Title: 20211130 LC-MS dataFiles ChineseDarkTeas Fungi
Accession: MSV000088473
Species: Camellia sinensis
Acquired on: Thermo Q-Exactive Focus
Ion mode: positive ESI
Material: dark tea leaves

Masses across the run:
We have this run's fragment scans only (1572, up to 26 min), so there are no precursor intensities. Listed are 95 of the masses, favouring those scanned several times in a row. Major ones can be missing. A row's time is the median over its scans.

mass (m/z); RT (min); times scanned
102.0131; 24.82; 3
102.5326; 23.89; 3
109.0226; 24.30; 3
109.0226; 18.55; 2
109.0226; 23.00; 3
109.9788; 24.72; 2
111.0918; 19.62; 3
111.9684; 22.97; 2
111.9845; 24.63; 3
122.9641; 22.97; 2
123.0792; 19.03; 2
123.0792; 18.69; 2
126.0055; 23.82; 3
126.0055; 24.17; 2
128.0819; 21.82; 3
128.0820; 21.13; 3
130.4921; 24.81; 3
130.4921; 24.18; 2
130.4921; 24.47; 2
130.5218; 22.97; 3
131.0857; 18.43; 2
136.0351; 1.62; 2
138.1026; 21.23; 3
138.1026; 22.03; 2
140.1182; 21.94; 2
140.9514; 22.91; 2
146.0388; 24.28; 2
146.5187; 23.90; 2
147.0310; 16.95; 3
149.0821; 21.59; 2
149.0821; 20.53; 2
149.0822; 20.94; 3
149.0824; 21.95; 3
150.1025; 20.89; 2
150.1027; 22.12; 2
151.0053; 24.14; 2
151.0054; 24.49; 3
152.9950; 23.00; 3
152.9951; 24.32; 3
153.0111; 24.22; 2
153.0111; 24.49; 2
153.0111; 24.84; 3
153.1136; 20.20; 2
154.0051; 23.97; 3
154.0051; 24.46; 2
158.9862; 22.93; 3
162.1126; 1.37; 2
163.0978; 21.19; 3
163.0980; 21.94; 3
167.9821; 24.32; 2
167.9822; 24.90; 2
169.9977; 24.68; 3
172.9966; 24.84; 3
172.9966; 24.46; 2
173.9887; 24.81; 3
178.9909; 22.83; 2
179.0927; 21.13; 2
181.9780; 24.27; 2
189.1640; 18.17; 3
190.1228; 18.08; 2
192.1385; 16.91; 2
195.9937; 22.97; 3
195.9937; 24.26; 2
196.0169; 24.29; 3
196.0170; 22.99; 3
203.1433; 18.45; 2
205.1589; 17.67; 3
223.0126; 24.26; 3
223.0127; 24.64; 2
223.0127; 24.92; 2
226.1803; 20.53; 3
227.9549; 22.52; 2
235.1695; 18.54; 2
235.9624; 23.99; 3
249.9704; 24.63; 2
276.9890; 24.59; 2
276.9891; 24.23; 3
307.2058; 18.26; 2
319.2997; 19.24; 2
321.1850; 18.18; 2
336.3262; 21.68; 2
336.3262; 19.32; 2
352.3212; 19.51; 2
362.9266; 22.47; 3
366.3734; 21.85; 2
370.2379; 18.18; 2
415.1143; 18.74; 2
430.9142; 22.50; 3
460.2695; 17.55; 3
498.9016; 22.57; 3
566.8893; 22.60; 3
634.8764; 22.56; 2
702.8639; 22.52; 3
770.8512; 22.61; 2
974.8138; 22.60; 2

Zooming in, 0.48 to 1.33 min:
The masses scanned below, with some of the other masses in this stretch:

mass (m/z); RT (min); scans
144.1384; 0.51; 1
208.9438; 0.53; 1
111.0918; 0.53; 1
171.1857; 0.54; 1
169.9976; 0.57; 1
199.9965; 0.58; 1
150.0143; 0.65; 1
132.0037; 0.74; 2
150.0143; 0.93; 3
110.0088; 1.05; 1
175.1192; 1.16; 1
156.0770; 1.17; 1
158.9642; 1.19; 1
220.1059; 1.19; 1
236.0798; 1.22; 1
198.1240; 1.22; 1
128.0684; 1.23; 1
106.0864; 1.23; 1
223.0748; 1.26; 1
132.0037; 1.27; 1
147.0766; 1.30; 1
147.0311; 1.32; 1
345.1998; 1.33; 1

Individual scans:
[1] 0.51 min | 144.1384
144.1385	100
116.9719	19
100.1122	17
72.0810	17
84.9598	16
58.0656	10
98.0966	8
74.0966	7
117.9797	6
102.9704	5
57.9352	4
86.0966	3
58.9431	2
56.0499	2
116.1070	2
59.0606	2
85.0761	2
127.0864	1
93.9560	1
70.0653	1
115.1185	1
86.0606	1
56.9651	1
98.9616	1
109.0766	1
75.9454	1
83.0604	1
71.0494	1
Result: Losses from the precursor: C2H6O to 98.0966. Fragments: 100.1122 C6H14N+, 98.0966 C6H12N+, 72.0810 C4H10N+, 58.0656 C3H8N+. The ion is C8H18NO+.

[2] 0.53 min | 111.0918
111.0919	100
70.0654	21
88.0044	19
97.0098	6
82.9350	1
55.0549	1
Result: The ion is C6H11N2+.

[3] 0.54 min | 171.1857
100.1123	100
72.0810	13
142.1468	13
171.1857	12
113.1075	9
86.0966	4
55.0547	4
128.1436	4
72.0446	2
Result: Assigned product ions: 113.1075 C6H13N2+, 100.1123 C6H14N+, 86.0966 C5H12N+, 72.0810 C4H10N+, 55.0547 C4H7+. The ion is C10H23N2+.

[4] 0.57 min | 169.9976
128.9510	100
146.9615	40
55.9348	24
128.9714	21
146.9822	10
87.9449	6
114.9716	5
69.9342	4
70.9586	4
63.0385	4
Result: Reads as inorganic or metal-containing ion.

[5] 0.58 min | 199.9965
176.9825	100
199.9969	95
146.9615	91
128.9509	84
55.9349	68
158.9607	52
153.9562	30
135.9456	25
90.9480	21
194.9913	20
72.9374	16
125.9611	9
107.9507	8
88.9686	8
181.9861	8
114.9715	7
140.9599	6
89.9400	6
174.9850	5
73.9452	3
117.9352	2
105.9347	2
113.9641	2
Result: Reads as inorganic or metal-containing ion.

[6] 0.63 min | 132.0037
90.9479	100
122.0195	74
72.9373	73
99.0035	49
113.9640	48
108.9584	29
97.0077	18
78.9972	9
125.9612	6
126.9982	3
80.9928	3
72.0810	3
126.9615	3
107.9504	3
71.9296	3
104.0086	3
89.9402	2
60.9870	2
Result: Reads as inorganic or metal-containing ion.

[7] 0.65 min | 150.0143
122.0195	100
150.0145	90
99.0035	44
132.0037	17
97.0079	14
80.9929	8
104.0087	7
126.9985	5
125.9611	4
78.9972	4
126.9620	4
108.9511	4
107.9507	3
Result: Losses from the precursor: H2O to 132.0037, CO to 122.0195. No confident formula. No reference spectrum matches.

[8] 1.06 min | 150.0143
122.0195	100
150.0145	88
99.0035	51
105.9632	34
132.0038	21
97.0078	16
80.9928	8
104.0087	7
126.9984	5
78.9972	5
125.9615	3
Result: Losses from the precursor: H2O to 132.0038, CO to 122.0195. No confident formula. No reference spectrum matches.

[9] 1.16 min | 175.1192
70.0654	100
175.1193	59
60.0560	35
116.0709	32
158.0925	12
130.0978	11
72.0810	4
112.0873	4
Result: Assigned product ions: 116.0709 C5H10NO2+, 70.0654 C4H8N+. [M+H]+, C6H14N4O2, N=C(N)NCCCC(N)C(=O)O, Arginine [level 2]. Class: Organic acids and derivatives / Carboxylic acids and derivatives.

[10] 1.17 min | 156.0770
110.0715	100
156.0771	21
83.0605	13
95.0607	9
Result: Assigned product ions: 110.0715 C5H8N3+, 95.0607 C5H7N2+, 83.0605 C4H7N2+. [M+H]+ of C6H9N3O2: histidine, NC(Cc1c[nH]cn1)C(=O)O. Likely class: Carboxylic acids and derivatives.
Structure candidates for C6H9N3O2 [M+H]+, most likely first: histidine, NC(Cc1c[nH]cn1)C(=O)O: 95%; not listed: 5%

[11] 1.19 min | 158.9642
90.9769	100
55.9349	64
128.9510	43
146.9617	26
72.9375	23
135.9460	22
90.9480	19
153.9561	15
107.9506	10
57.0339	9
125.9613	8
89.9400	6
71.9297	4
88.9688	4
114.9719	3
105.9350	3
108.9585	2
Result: Reads as salt cluster ion.

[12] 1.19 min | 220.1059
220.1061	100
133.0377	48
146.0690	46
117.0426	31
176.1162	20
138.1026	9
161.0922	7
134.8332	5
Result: Losses from the precursor: CO2 to 176.1162. Fragments: 176.1162 C8H15N3Na+, 146.0690 C6H9N3Na+, 138.1026 C7H12N3+, 133.0377 C5H6N2NaO+, 117.0426 C5H6N2Na+. Tentatively Hercynine, C[N+](C)(C)C(Cc1cnc[nH]1)C(=O)[O-] (C9H15N3O2, [M+Na]+). Likely class: Carboxylic acids and derivatives.
Structure candidates for C9H15N3O2 [M+Na]+, most likely first: Hercynine, C[N+](C)(C)C(Cc1cnc[nH]1)C(=O)[O-]: 57%; not listed: 43%

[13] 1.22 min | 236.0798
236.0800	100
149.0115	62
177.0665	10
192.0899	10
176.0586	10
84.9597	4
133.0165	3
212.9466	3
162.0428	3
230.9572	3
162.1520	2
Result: Elutes with scan 12, and the two masses fit one molecule, C9H15N3O2, as [M+Na]+ there and [M+K]+ here. Losses from the precursor: CO2 to 192.0899, C2H4O2 to 176.0586. Tentatively Hercynine, C[N+](C)(C)C(Cc1cnc[nH]1)C(=O)[O-] (C9H15N3O2, [M+K]+). Likely class: Carboxylic acids and derivatives. This ion alone may not settle the call.

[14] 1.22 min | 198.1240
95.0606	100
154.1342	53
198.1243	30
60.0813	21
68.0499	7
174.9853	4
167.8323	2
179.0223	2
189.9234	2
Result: Appears at about the same time as scan 12, and the two masses fit one molecule, C9H15N3O2, as [M+Na]+ there and [M+H]+ here. Losses from the precursor: CO2 to 154.1342. Assigned product ions: 154.1342 C8H16N3+, 95.0606 C5H7N2+. Likely Hercynine, C[N+](C)(C)C(Cc1cnc[nH]1)C(=O)[O-] (C9H15N3O2, [M+H]+). Likely class: Carboxylic acids and derivatives.
Structure candidates for C9H15N3O2 [M+H]+, most likely first: Hercynine, C[N+](C)(C)C(Cc1cnc[nH]1)C(=O)[O-]: 71%; not listed: 29%

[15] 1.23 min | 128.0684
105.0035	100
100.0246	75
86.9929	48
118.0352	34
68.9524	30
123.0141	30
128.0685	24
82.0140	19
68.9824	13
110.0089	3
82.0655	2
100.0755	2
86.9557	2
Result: The ion is C4H11NNaO2+. This ion alone may not settle the call. Much of the strong signal is not assigned to this ion.

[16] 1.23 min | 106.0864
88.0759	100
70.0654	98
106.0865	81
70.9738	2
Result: Assigned product ions: 88.0759 C4H10NO+, 70.0654 C4H8N+. C4H12NO2+; most likely C4H11NO2 as [M+H]+. No structure assigned.
Structure candidates for C4H11NO2 [M+H]+, most likely first: Diethanolamine, OCCNCCO: 41%; not listed: 59%

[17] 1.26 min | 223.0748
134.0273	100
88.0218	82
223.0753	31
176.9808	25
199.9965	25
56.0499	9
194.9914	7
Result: Fragments: 134.0273 C4H8NO2S+, 88.0218 C3H6NS+, 56.0499 C3H6N+. Likely Cystathionine, NC(CCSCC(N)C(=O)O)C(=O)O (C7H14N2O4S, [M+H]+). Likely class: Carboxylic acids and derivatives.
Structure candidates for C7H14N2O4S [M+H]+, most likely first: Cystathionine, NC(CCSCC(N)C(=O)O)C(=O)O: 87%; not listed: 13%

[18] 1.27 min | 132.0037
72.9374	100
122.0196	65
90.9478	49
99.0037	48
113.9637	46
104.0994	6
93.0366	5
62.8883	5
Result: Reads as inorganic or metal-containing ion.

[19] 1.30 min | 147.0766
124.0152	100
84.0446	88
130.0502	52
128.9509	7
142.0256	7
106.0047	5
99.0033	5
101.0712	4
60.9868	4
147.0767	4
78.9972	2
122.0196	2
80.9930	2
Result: Losses from the precursor: NH3 to 130.0502. C5H11N2O3+; most likely C5H10N2O3 as [M+H]+. No structure assigned. A better scan would help confirm this.
Structure candidates for C5H10N2O3 [M+H]+, most likely first: 3-acetamido-3-aminopropanoic acid, CC(=O)NC(N)CC(=O)O: 16%; 3,5-diamino-5-oxopentanoic acid, NC(=O)CC(N)CC(=O)O: 12%; not listed: 72%

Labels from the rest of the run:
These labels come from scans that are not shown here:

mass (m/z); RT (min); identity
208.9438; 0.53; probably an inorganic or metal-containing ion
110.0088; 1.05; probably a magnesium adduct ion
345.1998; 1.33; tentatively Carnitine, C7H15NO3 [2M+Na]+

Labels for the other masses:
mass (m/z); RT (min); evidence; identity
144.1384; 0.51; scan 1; C8H18NO+
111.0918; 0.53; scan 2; probably C6H11N2+
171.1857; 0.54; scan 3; C10H23N2+
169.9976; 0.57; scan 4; probably an inorganic or metal-containing ion
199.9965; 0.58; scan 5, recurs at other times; probably an inorganic or metal-containing ion (perhaps background, or a peak's tail)
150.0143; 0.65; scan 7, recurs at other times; not assigned (perhaps background, or a peak's tail)
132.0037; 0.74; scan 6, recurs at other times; probably an inorganic or metal-containing ion (perhaps background, or a peak's tail)
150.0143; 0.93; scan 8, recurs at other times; not assigned (perhaps background, or a peak's tail)
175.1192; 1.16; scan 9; putatively Arginine, C6H14N4O2 [M+H]+
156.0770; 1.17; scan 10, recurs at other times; histidine, C6H9N3O2 [M+H]+ (perhaps background, or a peak's tail)
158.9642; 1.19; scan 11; probably a salt cluster ion
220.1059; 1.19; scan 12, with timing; probably [M+Na]+ of the molecule that gives 198.1240 (likely Hercynine)
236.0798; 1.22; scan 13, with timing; probably [M+K]+ of the molecule that gives 198.1240 (likely Hercynine)
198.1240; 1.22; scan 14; likely Hercynine, C9H15N3O2 [M+H]+
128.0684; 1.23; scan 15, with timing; probably [M+Na]+ of the molecule that gives 106.0864 (C4H11NO2)
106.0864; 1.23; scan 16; probably C4H11NO2 [M+H]+
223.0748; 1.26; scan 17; likely Cystathionine, C7H14N2O4S [M+H]+
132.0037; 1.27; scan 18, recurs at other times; probably an inorganic or metal-containing ion (perhaps background, or a peak's tail)
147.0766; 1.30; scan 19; probably C5H10N2O3 [M+H]+
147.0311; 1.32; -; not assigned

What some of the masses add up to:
- At 1.22 min, 3 masses probably come from one molecule, likely Hercynine (C9H15N3O2): 198.1240 [M+H]+, 220.1059 [M+Na]+ and 236.0798 [M+K]+.
- At 1.23 min, 2 masses probably come from one molecule, C4H11NO2: 106.0864 [M+H]+ and 128.0684 [M+Na]+.